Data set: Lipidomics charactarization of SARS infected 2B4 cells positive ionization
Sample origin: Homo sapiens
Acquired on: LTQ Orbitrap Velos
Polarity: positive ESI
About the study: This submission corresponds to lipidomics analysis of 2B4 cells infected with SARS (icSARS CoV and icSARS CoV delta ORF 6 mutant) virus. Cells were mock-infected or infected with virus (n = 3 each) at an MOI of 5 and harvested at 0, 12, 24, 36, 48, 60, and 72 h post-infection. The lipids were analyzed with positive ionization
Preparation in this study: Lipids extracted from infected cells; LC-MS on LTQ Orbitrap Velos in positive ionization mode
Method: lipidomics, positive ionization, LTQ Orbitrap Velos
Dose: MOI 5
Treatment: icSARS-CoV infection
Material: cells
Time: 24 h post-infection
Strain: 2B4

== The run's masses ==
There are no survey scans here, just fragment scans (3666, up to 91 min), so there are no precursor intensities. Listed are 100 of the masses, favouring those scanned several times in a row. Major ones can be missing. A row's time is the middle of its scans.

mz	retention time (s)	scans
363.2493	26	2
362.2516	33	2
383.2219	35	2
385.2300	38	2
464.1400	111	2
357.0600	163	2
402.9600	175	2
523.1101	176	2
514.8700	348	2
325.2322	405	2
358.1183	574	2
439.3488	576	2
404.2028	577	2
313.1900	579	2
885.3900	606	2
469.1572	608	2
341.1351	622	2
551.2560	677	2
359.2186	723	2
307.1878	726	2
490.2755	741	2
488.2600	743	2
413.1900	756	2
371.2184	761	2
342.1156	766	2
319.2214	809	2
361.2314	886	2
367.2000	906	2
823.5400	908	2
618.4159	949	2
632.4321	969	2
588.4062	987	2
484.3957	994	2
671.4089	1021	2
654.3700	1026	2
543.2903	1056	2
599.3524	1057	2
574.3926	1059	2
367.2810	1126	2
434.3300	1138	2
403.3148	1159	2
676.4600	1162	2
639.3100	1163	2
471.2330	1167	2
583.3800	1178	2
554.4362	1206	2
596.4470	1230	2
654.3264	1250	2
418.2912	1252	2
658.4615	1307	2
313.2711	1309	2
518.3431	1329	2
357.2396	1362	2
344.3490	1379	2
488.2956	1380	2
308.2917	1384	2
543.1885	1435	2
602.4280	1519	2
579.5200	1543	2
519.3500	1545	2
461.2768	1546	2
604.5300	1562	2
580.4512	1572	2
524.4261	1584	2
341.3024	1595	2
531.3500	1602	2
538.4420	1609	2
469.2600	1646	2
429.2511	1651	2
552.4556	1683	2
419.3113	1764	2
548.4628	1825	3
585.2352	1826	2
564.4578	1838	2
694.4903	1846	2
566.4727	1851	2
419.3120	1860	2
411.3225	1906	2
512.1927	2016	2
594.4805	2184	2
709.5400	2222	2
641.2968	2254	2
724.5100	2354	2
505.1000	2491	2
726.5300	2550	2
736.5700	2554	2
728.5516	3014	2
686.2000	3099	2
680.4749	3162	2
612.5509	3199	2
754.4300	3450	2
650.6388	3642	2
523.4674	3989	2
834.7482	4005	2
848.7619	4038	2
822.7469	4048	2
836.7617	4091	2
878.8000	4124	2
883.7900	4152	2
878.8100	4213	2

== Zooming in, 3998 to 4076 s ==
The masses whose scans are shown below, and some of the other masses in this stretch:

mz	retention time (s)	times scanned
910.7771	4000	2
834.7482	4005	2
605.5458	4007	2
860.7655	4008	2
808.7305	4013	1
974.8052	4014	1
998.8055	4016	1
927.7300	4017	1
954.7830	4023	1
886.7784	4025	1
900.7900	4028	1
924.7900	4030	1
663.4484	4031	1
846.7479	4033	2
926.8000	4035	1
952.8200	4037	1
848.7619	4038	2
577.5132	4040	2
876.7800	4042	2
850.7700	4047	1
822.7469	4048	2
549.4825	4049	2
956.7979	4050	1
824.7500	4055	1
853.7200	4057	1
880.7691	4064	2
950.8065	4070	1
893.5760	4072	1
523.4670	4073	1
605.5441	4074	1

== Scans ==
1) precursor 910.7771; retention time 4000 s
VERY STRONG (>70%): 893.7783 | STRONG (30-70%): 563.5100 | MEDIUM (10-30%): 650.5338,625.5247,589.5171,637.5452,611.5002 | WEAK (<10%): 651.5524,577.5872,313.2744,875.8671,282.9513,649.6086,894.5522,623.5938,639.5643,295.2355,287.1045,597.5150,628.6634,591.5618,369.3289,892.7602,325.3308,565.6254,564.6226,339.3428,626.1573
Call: Composition C58H104NO6+; not identified further.
Annotated peaks:
893.7783: C58H103NO5+•
651.5524: C40H75O6+
611.5002: C40H67O4+
577.5872: C39H77O2+

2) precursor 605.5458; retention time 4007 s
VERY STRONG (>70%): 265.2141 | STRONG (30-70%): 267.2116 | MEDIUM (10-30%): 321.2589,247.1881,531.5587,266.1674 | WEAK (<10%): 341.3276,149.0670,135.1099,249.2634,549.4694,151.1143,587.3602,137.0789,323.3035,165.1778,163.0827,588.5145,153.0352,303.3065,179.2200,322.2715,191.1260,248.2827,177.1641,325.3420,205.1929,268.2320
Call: Ion formula probably C39H73O4+.
Annotated peaks:
265.2141: C17H29O2+
247.1881: C13H27O4+
137.0789: C5H13O4+

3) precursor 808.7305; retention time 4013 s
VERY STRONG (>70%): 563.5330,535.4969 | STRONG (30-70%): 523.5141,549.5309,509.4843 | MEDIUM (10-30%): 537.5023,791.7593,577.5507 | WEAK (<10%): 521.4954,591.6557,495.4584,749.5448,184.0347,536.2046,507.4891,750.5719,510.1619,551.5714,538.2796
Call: Composition C50H98NO6+; not identified further. A better scan would help confirm this.

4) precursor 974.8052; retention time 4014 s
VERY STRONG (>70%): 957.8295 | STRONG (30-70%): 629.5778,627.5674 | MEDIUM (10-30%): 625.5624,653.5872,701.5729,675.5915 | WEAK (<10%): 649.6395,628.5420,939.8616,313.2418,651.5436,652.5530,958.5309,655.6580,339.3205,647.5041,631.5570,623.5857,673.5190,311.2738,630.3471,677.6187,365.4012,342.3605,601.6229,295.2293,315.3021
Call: Ion formula probably C63H108NO6+. A better scan would help confirm this.

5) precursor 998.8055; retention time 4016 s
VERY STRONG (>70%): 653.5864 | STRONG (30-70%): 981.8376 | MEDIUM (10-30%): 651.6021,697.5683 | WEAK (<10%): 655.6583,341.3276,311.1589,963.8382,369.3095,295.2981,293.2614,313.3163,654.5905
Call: Composition C65H108NO6+; not identified further. A better scan would help confirm this.
Annotated peaks:
697.5683: C45H77O5+
653.5864: C47H75N+•
651.6021: C45H79O2+

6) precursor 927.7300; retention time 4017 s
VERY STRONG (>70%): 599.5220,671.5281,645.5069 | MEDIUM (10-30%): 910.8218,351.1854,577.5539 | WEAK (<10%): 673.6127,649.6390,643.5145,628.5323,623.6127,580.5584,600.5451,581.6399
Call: Ion formula probably C59H100NaO6+. A better scan would help confirm this.

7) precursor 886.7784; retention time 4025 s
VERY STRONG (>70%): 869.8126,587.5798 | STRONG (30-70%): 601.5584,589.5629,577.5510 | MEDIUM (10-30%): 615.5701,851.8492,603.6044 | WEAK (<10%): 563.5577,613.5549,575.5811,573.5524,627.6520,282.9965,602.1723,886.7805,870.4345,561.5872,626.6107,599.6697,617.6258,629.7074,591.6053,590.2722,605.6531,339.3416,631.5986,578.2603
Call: Ion formula probably C56H104NO6+. A better scan would help confirm this.

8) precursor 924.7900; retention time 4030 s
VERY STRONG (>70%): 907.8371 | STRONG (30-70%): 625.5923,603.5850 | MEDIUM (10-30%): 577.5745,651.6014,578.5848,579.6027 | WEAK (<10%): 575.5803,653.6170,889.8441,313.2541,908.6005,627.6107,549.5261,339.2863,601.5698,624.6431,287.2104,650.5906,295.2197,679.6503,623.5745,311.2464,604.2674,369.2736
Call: Ion formula probably C59H106NO6+. A better scan would help confirm this.

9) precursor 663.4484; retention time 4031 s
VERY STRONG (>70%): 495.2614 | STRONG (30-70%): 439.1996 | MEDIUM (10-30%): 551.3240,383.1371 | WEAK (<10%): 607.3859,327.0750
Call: Likely Tris(2,4-di-tert-butylphenyl)phosphate, CC(C)(C)c1ccc(OP(=O)(Oc2ccc(C(C)(C)C)cc2C(C)(C)C)Oc2ccc(C(C)(C)C)cc2C(C)(C)C)c(C(C)(C)C)c1 or a close isomer (C42H63O4P, [M+H]+).
Annotated peaks:
551.3240: C34H48O4P+
495.2614: C30H40O4P+
439.1996: C26H32O4P+
383.1371: C22H24O4P+
Candidates for C42H63O4P [M+H]+, with the chance of each:
Tris(2,4-di-tert-butylphenyl)phosphate, CC(C)(C)c1ccc(OP(=O)(Oc2ccc(C(C)(C)C)cc2C(C)(C)C)Oc2ccc(C(C)(C)C)cc2C(C)(C)C)c(C(C)(C)C)c1, p=0.43
tris(3,5-ditert-butylphenyl) phosphate, CC(C)(C)c1cc(OP(=O)(Oc2cc(C(C)(C)C)cc(C(C)(C)C)c2)Oc2cc(C(C)(C)C)cc(C(C)(C)C)c2)cc(C(C)(C)C)c1, p=0.03
not listed, p=0.54

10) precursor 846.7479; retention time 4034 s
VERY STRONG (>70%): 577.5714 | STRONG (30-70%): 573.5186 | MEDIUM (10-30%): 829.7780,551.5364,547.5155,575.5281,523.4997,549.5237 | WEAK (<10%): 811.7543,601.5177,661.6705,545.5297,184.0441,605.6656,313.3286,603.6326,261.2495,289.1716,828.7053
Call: Ion formula probably C53H100NO6+.

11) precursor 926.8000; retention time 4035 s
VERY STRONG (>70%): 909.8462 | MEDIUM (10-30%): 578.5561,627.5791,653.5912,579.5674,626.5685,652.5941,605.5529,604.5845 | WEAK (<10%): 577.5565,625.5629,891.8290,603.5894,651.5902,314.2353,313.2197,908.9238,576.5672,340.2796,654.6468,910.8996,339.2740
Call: Ion formula probably C59H106NO6+. What was isolated is the M+2 isotope of that ion.

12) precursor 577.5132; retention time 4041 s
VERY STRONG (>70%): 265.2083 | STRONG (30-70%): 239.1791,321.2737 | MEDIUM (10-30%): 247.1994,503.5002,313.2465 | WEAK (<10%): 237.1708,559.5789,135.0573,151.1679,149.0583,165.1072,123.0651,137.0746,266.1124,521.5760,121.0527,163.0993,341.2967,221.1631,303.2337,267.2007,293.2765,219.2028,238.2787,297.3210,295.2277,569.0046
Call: Composition C37H69O4+; not identified further. A better scan would help confirm this.

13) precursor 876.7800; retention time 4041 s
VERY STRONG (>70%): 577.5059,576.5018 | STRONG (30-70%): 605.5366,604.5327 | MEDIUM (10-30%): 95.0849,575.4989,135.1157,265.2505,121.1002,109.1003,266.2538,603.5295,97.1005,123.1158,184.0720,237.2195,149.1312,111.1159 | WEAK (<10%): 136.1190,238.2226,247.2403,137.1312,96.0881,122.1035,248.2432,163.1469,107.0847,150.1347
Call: Low-mass fragments fit 163.1469 C12H19+, 149.1312 C11H17+, 137.1312 C10H17+, 135.1157 C10H15+, 123.1158 C9H15+, 121.1002 C9H13+, 111.1159 C8H15+, 109.1003 C8H13+, 97.1005 C7H13+, 95.0849 C7H11+. No formula scored well. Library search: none.

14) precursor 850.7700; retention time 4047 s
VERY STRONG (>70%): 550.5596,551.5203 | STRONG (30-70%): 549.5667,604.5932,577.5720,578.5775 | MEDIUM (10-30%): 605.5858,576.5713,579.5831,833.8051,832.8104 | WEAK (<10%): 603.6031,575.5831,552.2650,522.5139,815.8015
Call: Ion formula probably C53H102NO6+. What was isolated is the M+2 isotope of that ion.

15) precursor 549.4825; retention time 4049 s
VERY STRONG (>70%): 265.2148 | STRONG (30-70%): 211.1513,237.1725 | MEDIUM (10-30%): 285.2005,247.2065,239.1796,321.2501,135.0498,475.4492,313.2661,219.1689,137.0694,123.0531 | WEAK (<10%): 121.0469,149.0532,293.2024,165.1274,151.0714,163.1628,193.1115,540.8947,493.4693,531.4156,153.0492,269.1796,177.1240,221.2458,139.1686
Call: Ion formula probably C35H65O4+. A better scan would help confirm this.

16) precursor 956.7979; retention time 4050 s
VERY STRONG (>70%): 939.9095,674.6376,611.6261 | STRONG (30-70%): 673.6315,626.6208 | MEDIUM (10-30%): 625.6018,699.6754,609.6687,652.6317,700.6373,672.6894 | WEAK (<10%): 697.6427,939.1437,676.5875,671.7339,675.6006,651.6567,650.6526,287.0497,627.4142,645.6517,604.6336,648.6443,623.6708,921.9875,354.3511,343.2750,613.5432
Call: Ion formula probably C63H106NO5+. A better scan would help confirm this.
Annotated peaks:
699.6754: C51H87+
697.6427: C47H85O3+
675.6006: C47H79O2+
674.6376: C44H84NO3+
673.6315: C44H83NO3+•
651.6567: C43H87O3+
650.6526: C46H84N+
645.6517: C44H85O2+
626.6208: C43H80NO+
611.6261: C40H83O3+
604.6336: C41H82NO+

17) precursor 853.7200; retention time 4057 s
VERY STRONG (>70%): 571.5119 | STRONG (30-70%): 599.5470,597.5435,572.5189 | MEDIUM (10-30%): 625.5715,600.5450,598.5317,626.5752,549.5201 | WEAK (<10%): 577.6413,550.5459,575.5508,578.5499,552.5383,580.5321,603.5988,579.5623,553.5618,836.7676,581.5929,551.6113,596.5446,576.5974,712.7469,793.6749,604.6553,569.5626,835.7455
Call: Composition C53H98NaO6+; not identified further. A better scan would help confirm this.

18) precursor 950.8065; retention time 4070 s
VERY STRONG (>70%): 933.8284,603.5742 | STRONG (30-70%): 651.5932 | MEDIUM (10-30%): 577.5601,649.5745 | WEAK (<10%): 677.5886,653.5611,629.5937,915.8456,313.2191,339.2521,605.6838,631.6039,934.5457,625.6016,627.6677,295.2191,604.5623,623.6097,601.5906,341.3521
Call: Ion formula probably C61H108NO6+. A better scan would help confirm this.

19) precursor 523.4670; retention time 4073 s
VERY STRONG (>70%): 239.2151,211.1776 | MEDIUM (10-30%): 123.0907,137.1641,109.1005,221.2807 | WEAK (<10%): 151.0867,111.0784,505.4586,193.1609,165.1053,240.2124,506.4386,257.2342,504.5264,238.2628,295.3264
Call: Composition C33H63O4+; not identified further. A better scan would help confirm this.

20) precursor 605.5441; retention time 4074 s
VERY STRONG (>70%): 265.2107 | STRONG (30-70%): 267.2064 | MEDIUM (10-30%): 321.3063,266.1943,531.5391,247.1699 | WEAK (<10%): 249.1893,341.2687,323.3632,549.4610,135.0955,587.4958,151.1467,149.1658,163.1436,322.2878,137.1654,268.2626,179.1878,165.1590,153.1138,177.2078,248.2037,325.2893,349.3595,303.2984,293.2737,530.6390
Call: Composition C39H73O4+; not identified further. A better scan would help confirm this.

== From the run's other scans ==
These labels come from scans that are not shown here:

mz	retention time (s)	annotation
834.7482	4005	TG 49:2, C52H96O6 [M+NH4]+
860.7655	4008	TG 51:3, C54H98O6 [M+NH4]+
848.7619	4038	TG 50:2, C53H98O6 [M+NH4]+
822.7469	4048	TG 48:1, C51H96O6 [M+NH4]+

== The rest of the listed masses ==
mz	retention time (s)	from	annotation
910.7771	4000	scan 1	C58H104NO6+
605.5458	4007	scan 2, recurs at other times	tentatively C39H73O4+ (perhaps background, or a peak's tail)
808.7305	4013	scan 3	probably C50H98NO6+
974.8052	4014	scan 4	tentatively C63H108NO6+
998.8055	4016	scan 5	probably C65H108NO6+
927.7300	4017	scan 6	tentatively C59H100NaO6+
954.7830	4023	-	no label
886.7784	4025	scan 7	tentatively C56H104NO6+
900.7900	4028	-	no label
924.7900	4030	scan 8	tentatively C59H106NO6+
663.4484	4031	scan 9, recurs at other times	likely Tris(2,4-di-tert-butylphenyl)phosphate or an isomer, C42H63O4P [M+H]+, usually a lab contaminant (perhaps background, or a peak's tail)
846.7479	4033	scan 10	tentatively C53H100NO6+
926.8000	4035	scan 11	perhaps an isotope peak of C59H106NO6+
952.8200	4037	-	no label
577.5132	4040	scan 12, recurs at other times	probably C37H69O4+ (perhaps background, or a peak's tail)
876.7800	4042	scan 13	no label
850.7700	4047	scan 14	perhaps an isotope peak of C53H102NO6+
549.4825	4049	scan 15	tentatively C35H65O4+
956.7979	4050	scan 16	tentatively C63H106NO5+
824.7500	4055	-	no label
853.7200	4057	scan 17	probably C53H98NaO6+
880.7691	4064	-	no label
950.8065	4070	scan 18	tentatively C61H108NO6+
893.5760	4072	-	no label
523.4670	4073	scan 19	probably C33H63O4+
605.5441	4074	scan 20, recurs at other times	probably C39H73O4+ (perhaps background, or a peak's tail)